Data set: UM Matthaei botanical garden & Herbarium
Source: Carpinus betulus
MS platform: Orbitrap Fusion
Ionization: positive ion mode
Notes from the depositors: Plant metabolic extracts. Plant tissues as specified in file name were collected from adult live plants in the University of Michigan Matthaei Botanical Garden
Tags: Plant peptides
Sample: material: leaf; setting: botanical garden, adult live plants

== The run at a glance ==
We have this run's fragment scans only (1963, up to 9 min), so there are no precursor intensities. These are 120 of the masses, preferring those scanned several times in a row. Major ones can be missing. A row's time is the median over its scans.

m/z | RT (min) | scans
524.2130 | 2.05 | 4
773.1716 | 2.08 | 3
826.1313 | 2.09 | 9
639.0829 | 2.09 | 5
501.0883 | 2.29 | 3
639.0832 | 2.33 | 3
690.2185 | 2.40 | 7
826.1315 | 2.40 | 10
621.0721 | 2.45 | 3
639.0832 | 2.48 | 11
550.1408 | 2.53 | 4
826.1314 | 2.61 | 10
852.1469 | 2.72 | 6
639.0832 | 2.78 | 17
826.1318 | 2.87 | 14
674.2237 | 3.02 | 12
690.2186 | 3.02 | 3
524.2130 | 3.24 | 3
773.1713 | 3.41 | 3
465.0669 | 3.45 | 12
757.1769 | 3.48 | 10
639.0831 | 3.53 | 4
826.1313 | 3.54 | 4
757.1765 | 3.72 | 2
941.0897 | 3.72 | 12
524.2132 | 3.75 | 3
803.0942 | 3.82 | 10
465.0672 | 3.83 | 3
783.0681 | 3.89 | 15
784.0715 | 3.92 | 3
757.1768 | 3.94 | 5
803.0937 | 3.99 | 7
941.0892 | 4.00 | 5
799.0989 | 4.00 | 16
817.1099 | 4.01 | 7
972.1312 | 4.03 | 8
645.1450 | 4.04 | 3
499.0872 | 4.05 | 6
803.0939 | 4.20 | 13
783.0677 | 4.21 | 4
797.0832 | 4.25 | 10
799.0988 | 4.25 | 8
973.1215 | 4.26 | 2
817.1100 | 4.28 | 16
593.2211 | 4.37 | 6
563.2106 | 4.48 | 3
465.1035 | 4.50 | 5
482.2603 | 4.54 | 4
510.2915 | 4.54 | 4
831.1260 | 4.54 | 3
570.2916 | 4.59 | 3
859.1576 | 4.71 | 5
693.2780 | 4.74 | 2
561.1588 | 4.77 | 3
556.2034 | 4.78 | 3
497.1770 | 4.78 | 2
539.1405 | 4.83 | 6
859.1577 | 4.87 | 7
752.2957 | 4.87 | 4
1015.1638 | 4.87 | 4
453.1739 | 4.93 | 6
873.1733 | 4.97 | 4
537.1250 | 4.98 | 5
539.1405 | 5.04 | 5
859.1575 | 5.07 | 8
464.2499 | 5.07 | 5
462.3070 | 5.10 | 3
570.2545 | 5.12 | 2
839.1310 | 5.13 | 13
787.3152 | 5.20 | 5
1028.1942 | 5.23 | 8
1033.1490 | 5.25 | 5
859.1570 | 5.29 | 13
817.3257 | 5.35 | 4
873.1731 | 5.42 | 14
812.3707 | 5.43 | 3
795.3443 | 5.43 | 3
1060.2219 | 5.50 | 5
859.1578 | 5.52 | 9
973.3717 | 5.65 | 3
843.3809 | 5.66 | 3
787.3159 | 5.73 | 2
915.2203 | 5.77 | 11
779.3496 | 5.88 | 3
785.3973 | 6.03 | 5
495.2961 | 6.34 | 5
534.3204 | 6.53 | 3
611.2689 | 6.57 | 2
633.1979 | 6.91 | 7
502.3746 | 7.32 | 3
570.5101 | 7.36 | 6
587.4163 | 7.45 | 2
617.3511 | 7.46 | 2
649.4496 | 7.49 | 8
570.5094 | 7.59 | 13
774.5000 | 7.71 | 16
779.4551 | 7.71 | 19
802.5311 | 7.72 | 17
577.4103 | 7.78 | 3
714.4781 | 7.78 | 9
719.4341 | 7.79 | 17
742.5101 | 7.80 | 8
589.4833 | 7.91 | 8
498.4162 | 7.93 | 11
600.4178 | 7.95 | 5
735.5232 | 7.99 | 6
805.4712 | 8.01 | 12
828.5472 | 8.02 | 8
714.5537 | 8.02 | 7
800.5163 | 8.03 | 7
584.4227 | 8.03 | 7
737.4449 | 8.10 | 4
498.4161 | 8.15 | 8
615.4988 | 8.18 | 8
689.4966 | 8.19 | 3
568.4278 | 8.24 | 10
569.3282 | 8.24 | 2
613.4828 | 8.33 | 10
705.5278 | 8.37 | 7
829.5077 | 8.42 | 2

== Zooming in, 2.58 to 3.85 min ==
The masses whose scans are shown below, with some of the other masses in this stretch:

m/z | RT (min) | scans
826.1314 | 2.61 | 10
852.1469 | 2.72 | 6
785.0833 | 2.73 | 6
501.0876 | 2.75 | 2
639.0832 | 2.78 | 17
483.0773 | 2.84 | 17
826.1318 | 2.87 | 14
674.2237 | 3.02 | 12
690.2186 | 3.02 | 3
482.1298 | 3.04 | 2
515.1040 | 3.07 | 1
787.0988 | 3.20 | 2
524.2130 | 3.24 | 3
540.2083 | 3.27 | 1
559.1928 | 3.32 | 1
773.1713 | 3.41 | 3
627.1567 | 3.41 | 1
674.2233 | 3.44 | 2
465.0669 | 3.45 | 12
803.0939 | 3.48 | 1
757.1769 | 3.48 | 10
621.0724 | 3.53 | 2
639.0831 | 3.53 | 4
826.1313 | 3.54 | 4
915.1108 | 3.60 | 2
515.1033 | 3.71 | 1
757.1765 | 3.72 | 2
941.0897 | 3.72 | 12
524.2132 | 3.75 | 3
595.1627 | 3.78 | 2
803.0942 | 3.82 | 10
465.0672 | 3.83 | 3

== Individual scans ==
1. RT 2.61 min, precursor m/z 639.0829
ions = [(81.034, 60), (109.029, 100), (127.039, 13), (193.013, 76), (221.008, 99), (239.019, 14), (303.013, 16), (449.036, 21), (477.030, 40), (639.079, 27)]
Formula only (level 4): ion C26H23O19+; adduct uncertain.

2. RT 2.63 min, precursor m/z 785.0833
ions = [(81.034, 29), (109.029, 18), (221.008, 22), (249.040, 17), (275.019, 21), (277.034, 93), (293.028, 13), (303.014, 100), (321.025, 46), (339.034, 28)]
Assigned product ions: 321.025 C14H9O9+, 277.034 C13H9O7+, 81.034 C5H5O+. C34H25O22+; most likely C34H24O22 as [M+H]+. No structure assigned. Likely class: Tannins.

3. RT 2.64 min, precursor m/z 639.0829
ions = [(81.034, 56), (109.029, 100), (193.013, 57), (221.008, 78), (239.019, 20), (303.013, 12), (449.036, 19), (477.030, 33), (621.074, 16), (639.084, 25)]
Assigned product ions: 477.030 C20H13O14+, 193.013 C9H5O5+, 109.029 C6H5O2+, 81.034 C5H5O+. The ion is best explained as C26H23O19+.

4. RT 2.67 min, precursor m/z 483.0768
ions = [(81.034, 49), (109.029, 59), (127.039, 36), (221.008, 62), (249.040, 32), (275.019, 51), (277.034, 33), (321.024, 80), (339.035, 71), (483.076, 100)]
Fragment formulas: 339.035 C14H11O10+, 321.024 C14H9O9+, 275.019 C13H7O7+, 109.029 C6H5O2+. The ion is C20H19O14+.

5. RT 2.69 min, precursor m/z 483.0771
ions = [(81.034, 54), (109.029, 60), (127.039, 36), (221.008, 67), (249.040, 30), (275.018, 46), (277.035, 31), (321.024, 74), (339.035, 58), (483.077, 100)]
Fragment formulas: 339.035 C14H11O10+, 321.024 C14H9O9+, 109.029 C6H5O2+. The ion is C20H19O14+.

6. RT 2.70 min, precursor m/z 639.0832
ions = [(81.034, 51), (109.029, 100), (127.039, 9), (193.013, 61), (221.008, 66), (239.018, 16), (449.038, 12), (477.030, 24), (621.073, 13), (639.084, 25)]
Assigned ions: 621.073 C20H23F2O20+, 449.038 C13H15F2O15+, 239.018 C10H7O7+, 193.013 C9H5O5+. Formula only (level 4): ion C20H25F2O21+; adduct uncertain.

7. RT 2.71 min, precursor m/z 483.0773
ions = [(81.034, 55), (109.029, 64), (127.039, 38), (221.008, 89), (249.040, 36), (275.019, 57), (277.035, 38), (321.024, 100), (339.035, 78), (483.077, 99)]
Assigned product ions: 339.035 C14H11O10+, 321.024 C14H9O9+, 109.029 C6H5O2+. The ion is C20H19O14+.

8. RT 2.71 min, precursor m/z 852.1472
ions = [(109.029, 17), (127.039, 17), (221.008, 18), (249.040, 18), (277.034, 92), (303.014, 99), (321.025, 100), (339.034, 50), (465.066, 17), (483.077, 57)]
Tentative composition C35H34NO24+.

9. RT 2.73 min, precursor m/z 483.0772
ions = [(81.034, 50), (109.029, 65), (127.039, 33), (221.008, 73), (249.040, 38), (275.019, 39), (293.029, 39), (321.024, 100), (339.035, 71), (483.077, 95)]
Fragment formulas: 339.035 C14H11O10+, 321.024 C14H9O9+, 109.029 C6H5O2+, 81.034 C5H5O+. The ion is C20H19O14+.

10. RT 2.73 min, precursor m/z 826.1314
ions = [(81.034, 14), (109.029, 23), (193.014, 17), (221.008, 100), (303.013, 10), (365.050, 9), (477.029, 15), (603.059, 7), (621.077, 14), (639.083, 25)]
C33H32NO24+; most likely C33H28O24 as [M+NH4]+. No structure assigned. Likely class: Tannins.
Possible structures for C33H28O24 [M+NH4]+ (probability): O=C(OC1OC(CO)C2OC(=O)C34CC(=O)C(O)(OC35C(=O)OC3C(O)COC35O)C3(O)Oc5c(O)c(O)cc(c5C34)C(=O)OC1C2O)c1cc(O)c(O)c(O)c1 12%; other 88%

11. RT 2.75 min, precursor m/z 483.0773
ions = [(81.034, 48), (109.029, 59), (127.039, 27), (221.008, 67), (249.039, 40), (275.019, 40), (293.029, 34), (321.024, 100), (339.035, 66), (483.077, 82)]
Assigned product ions: 339.035 C14H11O10+, 321.024 C14H9O9+, 275.019 C13H7O7+, 249.039 C12H9O6+, 109.029 C6H5O2+, 81.034 C5H5O+. The ion is C20H19O14+.

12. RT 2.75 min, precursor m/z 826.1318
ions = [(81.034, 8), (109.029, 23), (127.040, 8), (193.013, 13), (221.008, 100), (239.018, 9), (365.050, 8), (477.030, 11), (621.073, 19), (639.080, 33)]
Assigned product ions: 639.080 C26H23O19+, 621.073 C26H21O18+, 477.030 C20H13O14+, 239.018 C10H7O7+, 193.013 C9H5O5+, 109.029 C6H5O2+. C33H32NO24+; most likely C33H28O24 as [M+NH4]+. No structure assigned. Likely class: Tannins.
Possible structures for C33H28O24 [M+NH4]+ (probability): O=C(OC1OC(CO)C2OC(=O)C34CC(=O)C(O)(OC35C(=O)OC3C(O)COC35O)C3(O)Oc5c(O)c(O)cc(c5C34)C(=O)OC1C2O)c1cc(O)c(O)c(O)c1 12%; other 88%

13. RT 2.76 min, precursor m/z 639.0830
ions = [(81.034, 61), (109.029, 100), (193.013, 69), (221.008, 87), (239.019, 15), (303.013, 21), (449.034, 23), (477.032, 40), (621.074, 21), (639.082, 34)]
Formula only (level 4): ion C26H23O19+; adduct uncertain.

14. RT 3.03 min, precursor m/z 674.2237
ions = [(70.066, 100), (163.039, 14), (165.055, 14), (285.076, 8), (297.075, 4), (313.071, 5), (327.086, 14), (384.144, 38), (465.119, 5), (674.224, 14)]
By mass alone: 70.066 C4H8N+. Often a marker: 70.066 (proline immonium); isomers are possible. Tentative formulas, best first: C36H36NO12+, score 0.43.

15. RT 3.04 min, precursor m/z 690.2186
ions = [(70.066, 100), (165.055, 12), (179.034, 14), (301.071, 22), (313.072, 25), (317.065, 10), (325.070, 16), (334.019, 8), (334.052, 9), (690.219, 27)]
By mass alone: 70.066 C4H8N+. Often a marker: 70.066 (proline immonium); isomers are possible. Tentative formulas, best first: C36H36NO13+, score 0.51.

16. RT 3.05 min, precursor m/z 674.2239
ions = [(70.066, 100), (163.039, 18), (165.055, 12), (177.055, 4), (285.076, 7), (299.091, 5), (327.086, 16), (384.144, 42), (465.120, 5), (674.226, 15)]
By mass alone: 70.066 C4H8N+. Often a marker: 70.066 (proline immonium); isomers are possible. Tentative formulas, best first: C24H40N3O19+, score 0.10.

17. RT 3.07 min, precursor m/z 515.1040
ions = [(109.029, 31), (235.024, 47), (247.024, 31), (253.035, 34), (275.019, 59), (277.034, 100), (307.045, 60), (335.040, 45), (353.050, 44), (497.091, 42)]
Mass differences fit C6H10O5 to 353.050, C6H12O6 to 335.040. C21H23O15+; most likely C21H22O15 as [M+H]+. No structure assigned.

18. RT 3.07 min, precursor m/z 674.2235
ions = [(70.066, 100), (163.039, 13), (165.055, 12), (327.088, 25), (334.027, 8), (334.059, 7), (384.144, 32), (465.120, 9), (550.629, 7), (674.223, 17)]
By mass alone: 70.066 C4H8N+. Often a marker: 70.066 (proline immonium); isomers are possible. Tentative formulas, best first: C34H37NNaO12+, score 0.08.

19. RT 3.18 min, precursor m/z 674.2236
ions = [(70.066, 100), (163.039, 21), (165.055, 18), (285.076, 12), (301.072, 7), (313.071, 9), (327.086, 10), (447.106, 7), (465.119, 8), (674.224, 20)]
By mass alone: 70.066 C4H8N+. Often a marker: 70.066 (proline immonium); isomers are possible. Tentative formulas, best first: C36H36NO12+, score 0.46.

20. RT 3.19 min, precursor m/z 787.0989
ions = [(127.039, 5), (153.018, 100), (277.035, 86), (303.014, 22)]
C34H27O22+; most likely C34H26O22 as [M+H]+. No structure assigned. Likely class: Tannins.
Possible structures for C34H26O22 [M+H]+ (probability): Tellimagrandin I, O=C(OC1C(O)OC2COC(=O)c3cc(O)c(O)c(O)c3-c3c(cc(O)c(O)c3O)C(=O)OC2C1OC(=O)c1cc(O)c(O)c(O)c1)c1cc(O)c(O)c(O)c1 11%; O=C(OCC1OC(OC(=O)c2cc(O)c(O)c(O)c2)C(O)C2OC(=O)c3cc(O)c(O)c(O)c3-c3c(cc(O)c(O)c3O)C(=O)OC12)c1cc(O)c(O)c(O)c1 4%; other 85%

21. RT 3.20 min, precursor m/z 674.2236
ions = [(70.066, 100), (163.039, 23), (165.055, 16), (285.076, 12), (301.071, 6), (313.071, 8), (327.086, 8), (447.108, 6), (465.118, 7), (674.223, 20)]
By mass alone: 70.066 C4H8N+. Often a marker: 70.066 (proline immonium); isomers are possible. Tentative formulas, best first: C36H36NO12+, score 0.49.

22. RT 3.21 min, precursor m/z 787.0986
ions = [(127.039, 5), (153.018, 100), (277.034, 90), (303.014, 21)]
C34H27O22+; most likely C34H26O22 as [M+H]+. No structure assigned. Likely class: Tannins.
Possible structures for C34H26O22 [M+H]+ (probability): Tellimagrandin I, O=C(OC1C(O)OC2COC(=O)c3cc(O)c(O)c(O)c3-c3c(cc(O)c(O)c3O)C(=O)OC2C1OC(=O)c1cc(O)c(O)c(O)c1)c1cc(O)c(O)c(O)c1 11%; O=C(OCC1OC(OC(=O)c2cc(O)c(O)c(O)c2)C(O)C2OC(=O)c3cc(O)c(O)c(O)c3-c3c(cc(O)c(O)c3O)C(=O)OC12)c1cc(O)c(O)c(O)c1 4%; other 85%

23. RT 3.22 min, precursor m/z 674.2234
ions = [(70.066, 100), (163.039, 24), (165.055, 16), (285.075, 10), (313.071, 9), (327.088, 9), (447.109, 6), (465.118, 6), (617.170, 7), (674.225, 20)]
By mass alone: 70.066 C4H8N+. Often a marker: 70.066 (proline immonium); isomers are possible. Tentative formulas, best first: C36H36NO12+, score 0.47.

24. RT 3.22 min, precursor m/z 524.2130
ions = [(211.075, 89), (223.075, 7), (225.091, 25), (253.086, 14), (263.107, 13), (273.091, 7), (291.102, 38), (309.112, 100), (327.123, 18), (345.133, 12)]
C25H34NO11+; most likely C25H30O11 as [M+NH4]+. No structure assigned. Likely class: Diarylheptanoids.

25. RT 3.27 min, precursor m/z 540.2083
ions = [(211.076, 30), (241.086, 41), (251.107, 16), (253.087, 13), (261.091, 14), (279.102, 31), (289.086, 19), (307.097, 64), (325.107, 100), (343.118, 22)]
C25H34NO12+; most likely C25H30O12 as [M+NH4]+. No structure assigned.

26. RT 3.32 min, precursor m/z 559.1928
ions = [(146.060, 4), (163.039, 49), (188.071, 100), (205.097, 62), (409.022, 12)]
Tentative formulas, best first: C27H31N2O11+, score 0.22.

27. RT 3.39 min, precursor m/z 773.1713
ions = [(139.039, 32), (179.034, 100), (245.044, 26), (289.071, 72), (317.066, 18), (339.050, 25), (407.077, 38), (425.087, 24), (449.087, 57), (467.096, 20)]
Assigned ions: 449.087 C24H17O9+, 289.071 C15H13O6+, 179.034 C9H7O4+. C39H33O17+; most likely C39H32O17 as [M+H]+. No structure assigned. Likely class: Flavonoids.

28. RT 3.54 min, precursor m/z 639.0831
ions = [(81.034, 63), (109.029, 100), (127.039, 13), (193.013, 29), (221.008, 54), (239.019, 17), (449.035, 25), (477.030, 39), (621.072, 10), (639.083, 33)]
Mass differences fit C6H10O5 to 477.030. By mass alone: 109.029 C6H5O2+, 81.034 C5H5O+. Tentative formulas, best first: C26H23O19+, score 0.81; C19H28O22P+, score 0.12.

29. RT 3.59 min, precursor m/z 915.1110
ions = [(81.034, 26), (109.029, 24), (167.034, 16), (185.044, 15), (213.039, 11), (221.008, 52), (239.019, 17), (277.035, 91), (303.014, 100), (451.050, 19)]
Assigned ions: 451.050 C19H15O13+, 277.035 C13H9O7+, 239.019 C10H7O7+, 167.034 C8H7O4+, 109.029 C6H5O2+, 81.034 C5H5O+. The ion is C39H31O26+. Likely class: Tannins.

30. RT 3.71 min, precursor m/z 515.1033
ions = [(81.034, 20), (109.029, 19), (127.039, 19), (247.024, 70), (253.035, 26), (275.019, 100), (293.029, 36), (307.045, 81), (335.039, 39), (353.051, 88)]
The ion is C21H23O15+.

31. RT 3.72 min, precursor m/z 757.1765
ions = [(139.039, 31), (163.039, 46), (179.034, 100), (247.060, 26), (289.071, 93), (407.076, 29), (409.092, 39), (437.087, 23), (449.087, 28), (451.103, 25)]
Peaks explained: 289.071 C15H13O6+, 179.034 C9H7O4+, 163.039 C9H7O3+. C39H33O16+; most likely C39H32O16 as [M+H]+. No structure assigned. Likely class: Flavonoids.

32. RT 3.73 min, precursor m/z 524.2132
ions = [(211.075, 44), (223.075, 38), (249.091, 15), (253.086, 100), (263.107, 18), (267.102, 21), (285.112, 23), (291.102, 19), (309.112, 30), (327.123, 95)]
C25H34NO11+; most likely C25H30O11 as [M+NH4]+. No structure assigned. Likely class: Diarylheptanoids.

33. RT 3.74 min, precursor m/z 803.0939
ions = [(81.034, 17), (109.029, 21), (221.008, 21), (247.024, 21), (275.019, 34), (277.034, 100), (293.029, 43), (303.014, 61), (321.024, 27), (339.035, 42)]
C34H27O23+; most likely C34H26O23 as [M+H]+. No structure assigned. Likely class: Tannins.

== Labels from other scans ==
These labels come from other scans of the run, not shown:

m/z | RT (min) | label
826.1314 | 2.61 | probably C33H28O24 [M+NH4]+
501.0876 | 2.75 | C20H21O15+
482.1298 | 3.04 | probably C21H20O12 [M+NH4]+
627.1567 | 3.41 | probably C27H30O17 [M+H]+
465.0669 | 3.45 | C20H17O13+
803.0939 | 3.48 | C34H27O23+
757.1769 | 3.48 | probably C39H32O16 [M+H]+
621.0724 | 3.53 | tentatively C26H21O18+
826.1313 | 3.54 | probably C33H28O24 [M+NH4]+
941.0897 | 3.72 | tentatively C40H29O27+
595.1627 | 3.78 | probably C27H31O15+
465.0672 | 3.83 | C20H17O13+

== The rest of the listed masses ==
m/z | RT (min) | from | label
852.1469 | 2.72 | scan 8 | tentatively C35H34NO24+
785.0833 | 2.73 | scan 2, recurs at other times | probably C34H24O22 [M+H]+ (perhaps background, or a peak's tail)
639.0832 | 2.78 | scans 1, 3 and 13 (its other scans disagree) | C26H23O19+
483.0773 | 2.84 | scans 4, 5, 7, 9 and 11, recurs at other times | C20H19O14+ (perhaps background, or a peak's tail)
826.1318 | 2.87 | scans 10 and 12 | probably C33H28O24 [M+NH4]+
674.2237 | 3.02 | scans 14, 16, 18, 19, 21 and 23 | unknown
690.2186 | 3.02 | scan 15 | unknown
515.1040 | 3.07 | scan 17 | probably C21H22O15 [M+H]+
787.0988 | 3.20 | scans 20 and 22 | probably C34H26O22 [M+H]+
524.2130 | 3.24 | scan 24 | probably C25H30O11 [M+NH4]+
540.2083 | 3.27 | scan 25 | probably C25H30O12 [M+NH4]+
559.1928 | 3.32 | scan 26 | unknown
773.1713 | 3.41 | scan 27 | probably C39H32O17 [M+H]+
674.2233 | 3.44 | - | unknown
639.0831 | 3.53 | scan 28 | unknown
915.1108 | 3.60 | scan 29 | C39H31O26+
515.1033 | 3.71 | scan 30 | C21H23O15+
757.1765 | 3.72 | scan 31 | probably C39H32O16 [M+H]+
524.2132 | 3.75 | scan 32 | probably C25H30O11 [M+NH4]+
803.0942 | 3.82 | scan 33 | probably C34H26O23 [M+H]+